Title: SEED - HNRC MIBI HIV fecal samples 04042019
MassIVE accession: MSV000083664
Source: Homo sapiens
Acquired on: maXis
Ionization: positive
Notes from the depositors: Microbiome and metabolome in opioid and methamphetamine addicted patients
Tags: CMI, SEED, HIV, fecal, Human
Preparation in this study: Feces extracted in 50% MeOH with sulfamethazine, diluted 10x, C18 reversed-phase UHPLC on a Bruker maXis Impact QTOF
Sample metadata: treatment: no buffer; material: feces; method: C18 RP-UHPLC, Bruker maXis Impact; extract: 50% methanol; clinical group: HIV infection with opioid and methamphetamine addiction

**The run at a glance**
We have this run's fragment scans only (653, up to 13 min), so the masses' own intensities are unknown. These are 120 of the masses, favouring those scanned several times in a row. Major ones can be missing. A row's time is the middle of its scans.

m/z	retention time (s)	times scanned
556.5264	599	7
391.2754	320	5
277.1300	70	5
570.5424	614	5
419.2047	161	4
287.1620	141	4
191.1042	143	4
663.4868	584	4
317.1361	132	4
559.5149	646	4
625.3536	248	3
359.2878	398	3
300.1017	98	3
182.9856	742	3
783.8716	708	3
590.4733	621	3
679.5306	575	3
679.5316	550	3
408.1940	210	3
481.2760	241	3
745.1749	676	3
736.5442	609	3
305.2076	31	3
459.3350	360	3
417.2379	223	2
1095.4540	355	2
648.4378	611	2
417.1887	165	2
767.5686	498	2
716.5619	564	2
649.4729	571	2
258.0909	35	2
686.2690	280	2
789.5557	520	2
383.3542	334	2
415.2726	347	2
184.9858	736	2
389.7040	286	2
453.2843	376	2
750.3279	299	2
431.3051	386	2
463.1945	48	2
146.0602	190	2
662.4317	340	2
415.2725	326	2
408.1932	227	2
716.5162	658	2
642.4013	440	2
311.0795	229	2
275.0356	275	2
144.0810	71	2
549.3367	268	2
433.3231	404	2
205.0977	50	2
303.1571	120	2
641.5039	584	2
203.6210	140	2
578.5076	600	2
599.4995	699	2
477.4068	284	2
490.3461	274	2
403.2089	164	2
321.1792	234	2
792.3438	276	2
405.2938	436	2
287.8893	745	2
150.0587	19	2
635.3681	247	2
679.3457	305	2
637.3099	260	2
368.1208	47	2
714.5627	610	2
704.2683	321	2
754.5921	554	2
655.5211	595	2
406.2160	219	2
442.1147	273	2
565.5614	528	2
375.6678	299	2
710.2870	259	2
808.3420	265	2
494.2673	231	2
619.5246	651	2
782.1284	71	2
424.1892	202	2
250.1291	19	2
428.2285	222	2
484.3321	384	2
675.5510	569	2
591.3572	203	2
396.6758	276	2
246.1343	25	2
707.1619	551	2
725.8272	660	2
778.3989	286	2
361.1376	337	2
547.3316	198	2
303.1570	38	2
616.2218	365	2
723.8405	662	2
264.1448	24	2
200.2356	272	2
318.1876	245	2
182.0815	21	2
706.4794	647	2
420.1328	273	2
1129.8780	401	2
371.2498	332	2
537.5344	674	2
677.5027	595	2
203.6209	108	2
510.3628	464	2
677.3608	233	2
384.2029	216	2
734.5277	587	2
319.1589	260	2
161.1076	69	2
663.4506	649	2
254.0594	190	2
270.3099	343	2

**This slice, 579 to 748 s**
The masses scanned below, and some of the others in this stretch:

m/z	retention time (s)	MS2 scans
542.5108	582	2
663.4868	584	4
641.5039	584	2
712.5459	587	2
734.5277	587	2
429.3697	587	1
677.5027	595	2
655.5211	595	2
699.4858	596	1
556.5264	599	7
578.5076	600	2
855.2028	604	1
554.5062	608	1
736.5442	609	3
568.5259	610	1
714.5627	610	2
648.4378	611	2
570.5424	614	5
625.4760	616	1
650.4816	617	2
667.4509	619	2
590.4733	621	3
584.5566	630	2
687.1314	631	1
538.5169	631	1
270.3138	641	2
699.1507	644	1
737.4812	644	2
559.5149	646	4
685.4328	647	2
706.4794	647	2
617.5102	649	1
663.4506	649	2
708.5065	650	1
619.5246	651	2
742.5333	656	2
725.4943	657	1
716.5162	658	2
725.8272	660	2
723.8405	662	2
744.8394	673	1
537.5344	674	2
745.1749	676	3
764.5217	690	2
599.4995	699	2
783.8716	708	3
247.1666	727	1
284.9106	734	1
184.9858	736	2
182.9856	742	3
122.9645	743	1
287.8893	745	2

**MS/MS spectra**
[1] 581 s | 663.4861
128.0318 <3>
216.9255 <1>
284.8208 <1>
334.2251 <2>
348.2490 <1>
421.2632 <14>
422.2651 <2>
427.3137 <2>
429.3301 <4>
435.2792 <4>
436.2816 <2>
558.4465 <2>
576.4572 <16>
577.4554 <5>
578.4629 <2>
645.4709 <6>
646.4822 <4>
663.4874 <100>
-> [M+Na]+ of C36H68N2O7; a weak lead is Topostin D (D640), CCCCCCCCCCCCCC(CC(=O)NCC(=O)NC(CO)C(=O)O)OC(=O)CCCCCCCCCCCC(C)C or something close to it. Estimated probability 0.52. Class: Carboxylic acids and derivatives.
Assigned peaks:
663.4874: C36H68N2NaO7+ (precursor)
558.4465: C33H61NNaO4+
435.2792: C22H40N2NaO5+
348.2490: C19H35NNaO3+
128.0318: C3H7NNaO3+

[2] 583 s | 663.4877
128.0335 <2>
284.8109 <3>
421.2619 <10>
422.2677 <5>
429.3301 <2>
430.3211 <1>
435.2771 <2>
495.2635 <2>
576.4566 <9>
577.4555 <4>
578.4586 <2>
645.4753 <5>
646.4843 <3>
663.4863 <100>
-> Ion formula C36H68N2NaO7+; adduct and structure open. This scan alone may not settle the call.

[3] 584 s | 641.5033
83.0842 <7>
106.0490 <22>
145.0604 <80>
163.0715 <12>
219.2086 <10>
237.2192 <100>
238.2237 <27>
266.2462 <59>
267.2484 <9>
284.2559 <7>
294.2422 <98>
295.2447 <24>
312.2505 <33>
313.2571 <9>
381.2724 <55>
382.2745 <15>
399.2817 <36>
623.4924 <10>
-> Comes out with scan 1, and the two masses fit one molecule, C36H68N2O7, as [M+Na]+ there and [M+H]+ here. Without that clue: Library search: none. Formula: undetermined. Low-mass fragments fit 106.0490 C3H8NO3+, 83.0842 C6H11+.

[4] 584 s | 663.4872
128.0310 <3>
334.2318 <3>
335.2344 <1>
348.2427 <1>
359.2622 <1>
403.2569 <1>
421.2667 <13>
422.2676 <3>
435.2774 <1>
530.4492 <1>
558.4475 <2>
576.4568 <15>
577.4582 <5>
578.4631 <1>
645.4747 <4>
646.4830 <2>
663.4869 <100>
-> [M+Na]+ of C36H68N2O7; a weak lead is Topostin D (D640), CCCCCCCCCCCCCC(CC(=O)NCC(=O)NC(CO)C(=O)O)OC(=O)CCCCCCCCCCCC(C)C or something close to it. Estimated probability 0.53. Class: Carboxylic acids and derivatives.
Assigned peaks:
663.4869: C36H68N2NaO7+ (precursor)
576.4568: C33H63NNaO5+ loss of C3H5NO2
421.2667: C21H38N2NaO5+
403.2569: C21H36N2NaO4+
128.0310: C3H7NNaO3+

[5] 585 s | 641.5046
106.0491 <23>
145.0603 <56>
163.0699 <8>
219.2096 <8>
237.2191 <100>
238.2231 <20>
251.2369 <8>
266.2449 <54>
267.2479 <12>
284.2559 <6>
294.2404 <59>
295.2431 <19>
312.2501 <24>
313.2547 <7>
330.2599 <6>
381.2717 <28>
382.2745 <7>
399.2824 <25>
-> Appears at about the same time as scan 1, and together they fit one molecule, C36H68N2O7, as [M+Na]+ there and [M+H]+ here. That would make the ion C36H69N2O7+.

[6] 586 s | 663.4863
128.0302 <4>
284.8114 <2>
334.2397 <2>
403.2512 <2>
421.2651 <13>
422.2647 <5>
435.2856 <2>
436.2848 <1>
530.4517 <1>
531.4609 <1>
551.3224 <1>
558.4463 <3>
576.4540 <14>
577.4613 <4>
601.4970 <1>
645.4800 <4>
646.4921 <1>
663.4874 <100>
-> [M+Na]+ of C36H68N2O7; a weak lead is Topostin D (D640), CCCCCCCCCCCCCC(CC(=O)NCC(=O)NC(CO)C(=O)O)OC(=O)CCCCCCCCCCCC(C)C or something close to it. Estimated probability 0.52. Class: Carboxylic acids and derivatives.
Assigned peaks:
663.4874: C36H68N2NaO7+ (precursor)
645.4800: C36H66N2NaO6+ loss of H2O
577.4613: C34H61N2O5+
558.4463: C33H61NNaO4+
530.4517: C32H61NNaO3+
435.2856: C22H40N2NaO5+
421.2651: C21H38N2NaO5+

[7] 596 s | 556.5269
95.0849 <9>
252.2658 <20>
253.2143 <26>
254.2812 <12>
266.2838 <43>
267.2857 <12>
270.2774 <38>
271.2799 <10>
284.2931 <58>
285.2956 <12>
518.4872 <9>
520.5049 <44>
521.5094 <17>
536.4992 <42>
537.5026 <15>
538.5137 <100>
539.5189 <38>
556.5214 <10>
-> Ion formula C34H70NO4+; adduct and structure open.

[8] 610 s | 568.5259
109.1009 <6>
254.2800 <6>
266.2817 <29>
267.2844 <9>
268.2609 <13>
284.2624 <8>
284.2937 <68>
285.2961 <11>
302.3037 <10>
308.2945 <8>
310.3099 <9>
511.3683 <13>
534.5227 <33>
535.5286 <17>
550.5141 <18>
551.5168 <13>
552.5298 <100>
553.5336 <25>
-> Ion formula C35H70NO4+; adduct and structure open. This scan alone may not settle the call.

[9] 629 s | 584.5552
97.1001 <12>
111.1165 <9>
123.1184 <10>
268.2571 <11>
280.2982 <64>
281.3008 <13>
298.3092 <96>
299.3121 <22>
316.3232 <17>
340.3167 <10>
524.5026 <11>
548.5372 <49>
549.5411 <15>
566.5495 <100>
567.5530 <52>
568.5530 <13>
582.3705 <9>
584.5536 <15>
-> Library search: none. Formula: undetermined. Low-mass fragments fit 111.1165 C8H15+, 97.1001 C7H13+.

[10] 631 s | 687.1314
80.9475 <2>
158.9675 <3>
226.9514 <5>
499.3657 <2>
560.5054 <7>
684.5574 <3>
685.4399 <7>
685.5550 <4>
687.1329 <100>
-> Likely inorganic or metal-containing ion. This scan alone may not settle the call. Estimated probability 0.68.

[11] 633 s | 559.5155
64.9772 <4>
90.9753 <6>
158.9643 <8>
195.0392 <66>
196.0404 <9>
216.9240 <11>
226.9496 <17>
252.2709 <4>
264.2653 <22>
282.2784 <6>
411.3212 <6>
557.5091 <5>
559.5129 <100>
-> Likely inorganic or metal-containing ion. This scan alone may not settle the call. Estimated probability 0.78.

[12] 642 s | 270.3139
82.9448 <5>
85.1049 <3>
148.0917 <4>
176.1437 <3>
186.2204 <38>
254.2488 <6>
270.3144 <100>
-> Tentative composition C18H40N+. Estimated probability 0.88. Class: Organonitrogen compounds. This scan alone may not settle the call.
Assigned peaks:
270.3144: C18H40N+ (precursor)
186.2204: C12H28N+ loss of C6H12

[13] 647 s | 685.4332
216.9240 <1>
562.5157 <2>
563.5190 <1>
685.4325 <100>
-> Tentative composition C42H63NaO4P+. Another ion of the same compound would help confirm this.

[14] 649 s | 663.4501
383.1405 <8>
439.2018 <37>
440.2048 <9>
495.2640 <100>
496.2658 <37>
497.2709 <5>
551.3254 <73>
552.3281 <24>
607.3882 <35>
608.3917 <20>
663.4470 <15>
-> Putatively Tris(2,4-di-tert-butylphenyl)phosphate (C42H63O4P, [M+H]+): CC(C)(C)c1ccc(OP(=O)(Oc2ccc(C(C)(C)C)cc2C(C)(C)C)Oc2ccc(C(C)(C)C)cc2C(C)(C)C)c(C(C)(C)C)c1. Class: Organic phosphoric acids and derivatives.
Assigned peaks:
663.4470: C42H64O4P+ (precursor)
607.3882: C38H56O4P+ loss of C4H8
551.3254: C34H48O4P+
495.2640: C30H40O4P+
439.2018: C26H32O4P+
383.1405: C22H24O4P+

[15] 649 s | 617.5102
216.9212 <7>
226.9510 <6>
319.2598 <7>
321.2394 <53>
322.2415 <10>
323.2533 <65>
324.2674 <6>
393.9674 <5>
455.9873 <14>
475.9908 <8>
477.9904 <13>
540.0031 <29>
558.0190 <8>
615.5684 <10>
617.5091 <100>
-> C37H70NaO5+; most likely C37H70O5 as [M+Na]+. No structure assigned. Estimated probability 0.70.
Assigned peaks:
617.5091: C37H70NaO5+ (precursor)
323.2533: C18H36NaO3+
321.2394: C18H34NaO3+
319.2598: C19H36NaO2+

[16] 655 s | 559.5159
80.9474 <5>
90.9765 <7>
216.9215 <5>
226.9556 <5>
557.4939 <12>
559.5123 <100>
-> Likely inorganic or metal-containing ion. This scan alone may not settle the call. Estimated probability 0.76.

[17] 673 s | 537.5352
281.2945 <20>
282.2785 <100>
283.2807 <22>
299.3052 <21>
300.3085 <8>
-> [M+H]+ of C34H68N2O2; a weak lead is N-[2-(hexadecanoylamino)ethyl]hexadecanamide, CCCCCCCCCCCCCCCC(=O)NCCNC(=O)CCCCCCCCCCCCCCC or something close to it. Estimated probability 0.68.
Assigned peaks:
299.3052: C18H39N2O+
282.2785: C18H36NO+
281.2945: C18H37N2+

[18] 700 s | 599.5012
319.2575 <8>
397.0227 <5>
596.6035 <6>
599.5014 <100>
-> Tentative composition C37H68NaO4+. This scan alone may not settle the call.

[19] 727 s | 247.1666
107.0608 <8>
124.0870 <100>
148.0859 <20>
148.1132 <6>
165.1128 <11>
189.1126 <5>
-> Tentative composition C12H19N6+. Estimated probability 0.74.
Assigned peaks:
189.1126: C10H13N4+ loss of C2H6N2
165.1128: C8H13N4+ loss of C4H6N2
148.0859: C8H10N3+ loss of C4H9N3
124.0870: C6H10N3+
107.0608: C6H7N2+

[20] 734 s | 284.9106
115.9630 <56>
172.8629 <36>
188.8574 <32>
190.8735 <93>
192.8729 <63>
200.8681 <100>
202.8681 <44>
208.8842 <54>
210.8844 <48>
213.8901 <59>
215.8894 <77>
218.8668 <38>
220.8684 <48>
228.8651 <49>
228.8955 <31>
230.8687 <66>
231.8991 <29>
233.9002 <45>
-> Likely inorganic or metal-containing ion. Estimated probability 0.80.

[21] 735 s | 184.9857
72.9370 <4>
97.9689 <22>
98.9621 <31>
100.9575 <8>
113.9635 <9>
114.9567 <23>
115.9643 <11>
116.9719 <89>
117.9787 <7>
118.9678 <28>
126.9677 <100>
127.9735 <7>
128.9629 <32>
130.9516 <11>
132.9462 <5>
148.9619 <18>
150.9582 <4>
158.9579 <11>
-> Likely inorganic or metal-containing ion. Estimated probability 0.80.

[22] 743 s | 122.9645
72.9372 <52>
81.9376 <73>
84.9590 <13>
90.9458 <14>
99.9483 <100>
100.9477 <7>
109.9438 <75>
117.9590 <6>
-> Likely inorganic or metal-containing ion. Estimated probability 0.80.

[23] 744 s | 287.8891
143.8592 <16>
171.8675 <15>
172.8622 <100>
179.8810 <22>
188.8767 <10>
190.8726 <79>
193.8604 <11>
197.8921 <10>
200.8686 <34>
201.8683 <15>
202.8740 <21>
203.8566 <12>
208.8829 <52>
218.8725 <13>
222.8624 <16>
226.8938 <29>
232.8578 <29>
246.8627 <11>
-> Likely inorganic or metal-containing ion. Estimated probability 0.80.

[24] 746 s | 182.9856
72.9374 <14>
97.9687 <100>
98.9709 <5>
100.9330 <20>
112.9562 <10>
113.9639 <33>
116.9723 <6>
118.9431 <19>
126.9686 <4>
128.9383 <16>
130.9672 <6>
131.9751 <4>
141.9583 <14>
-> Likely inorganic or metal-containing ion. Estimated probability 0.80.

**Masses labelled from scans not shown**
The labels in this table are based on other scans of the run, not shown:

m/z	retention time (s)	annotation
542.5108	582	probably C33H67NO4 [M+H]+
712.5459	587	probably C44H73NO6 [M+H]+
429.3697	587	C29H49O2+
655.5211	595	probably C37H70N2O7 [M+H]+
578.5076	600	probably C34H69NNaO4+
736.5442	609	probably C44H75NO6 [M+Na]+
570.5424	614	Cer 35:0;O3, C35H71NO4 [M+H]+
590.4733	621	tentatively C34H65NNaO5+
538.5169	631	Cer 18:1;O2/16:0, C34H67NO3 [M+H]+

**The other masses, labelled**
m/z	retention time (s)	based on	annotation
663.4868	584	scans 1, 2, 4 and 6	tentatively Topostin D (D640) or an isomer, C36H68N2O7 [M+Na]+
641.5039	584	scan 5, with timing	probably [M+H]+ of the molecule that gives 663.4868 (tentatively Topostin D (D640) or an isomer)
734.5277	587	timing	probably [M+Na]+ of the molecule that gives 712.5459 (C44H73NO6)
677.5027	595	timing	probably [M+Na]+ of the molecule that gives 655.5211 (C37H70N2O7)
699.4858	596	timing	probably [M+2Na-H]+ of the molecule that gives 655.5211 (C37H70N2O7)
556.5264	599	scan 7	probably C34H70NO4+
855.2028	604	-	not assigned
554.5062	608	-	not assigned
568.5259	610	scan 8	probably C35H70NO4+
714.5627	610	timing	probably [M+H]+ of the molecule that gives 736.5442 (C44H75NO6)
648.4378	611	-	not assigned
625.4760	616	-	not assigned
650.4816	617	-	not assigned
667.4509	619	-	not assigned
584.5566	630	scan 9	not assigned
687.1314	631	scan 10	probably an inorganic or metal-containing ion
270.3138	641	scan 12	tentatively C18H40N+
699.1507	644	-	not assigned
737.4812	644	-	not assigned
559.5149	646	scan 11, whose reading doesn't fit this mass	not assigned
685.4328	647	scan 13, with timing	probably [M+Na]+ of the molecule that gives 663.4506 (putatively Tris(2,4-di-tert-butylphenyl)phosphate), usually a lab contaminant
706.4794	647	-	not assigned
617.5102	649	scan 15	probably C37H70O5 [M+Na]+
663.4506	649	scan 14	putatively Tris(2,4-di-tert-butylphenyl)phosphate, C42H63O4P [M+H]+, usually a lab contaminant
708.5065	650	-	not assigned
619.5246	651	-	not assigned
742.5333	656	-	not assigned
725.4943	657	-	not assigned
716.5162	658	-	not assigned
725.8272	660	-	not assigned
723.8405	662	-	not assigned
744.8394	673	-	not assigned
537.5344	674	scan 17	tentatively N-[2-(hexadecanoylamino)ethyl]hexadecanamide or an isomer, C34H68N2O2 [M+H]+, usually a lab contaminant
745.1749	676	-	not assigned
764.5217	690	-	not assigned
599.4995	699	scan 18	tentatively C37H68NaO4+
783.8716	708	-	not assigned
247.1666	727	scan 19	tentatively C12H19N6+
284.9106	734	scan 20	probably an inorganic or metal-containing ion
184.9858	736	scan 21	probably an inorganic or metal-containing ion
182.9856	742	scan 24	probably an inorganic or metal-containing ion
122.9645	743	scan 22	probably an inorganic or metal-containing ion
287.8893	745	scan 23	probably an inorganic or metal-containing ion

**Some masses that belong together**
- At 584 s, 2 masses probably come from one molecule, tentatively Topostin D (D640) or an isomer (C36H68N2O7): 663.4868 [M+Na]+ and 641.5039 [M+H]+.
- At 587 s, 2 masses probably come from one molecule, C44H73NO6: 712.5459 [M+H]+ and 734.5277 [M+Na]+.
- At 595 s, 3 masses probably come from one molecule, C37H70N2O7: 655.5211 [M+H]+, 677.5027 [M+Na]+ and 699.4858 [M+2Na-H]+.
- At 609 s, 2 masses probably come from one molecule, C44H75NO6: 736.5442 [M+Na]+ and 714.5627 [M+H]+.
- At 649 s, 2 masses probably come from one molecule, putatively Tris(2,4-di-tert-butylphenyl)phosphate (C42H63O4P), usually a lab contaminant: 663.4506 [M+H]+ and 685.4328 [M+Na]+.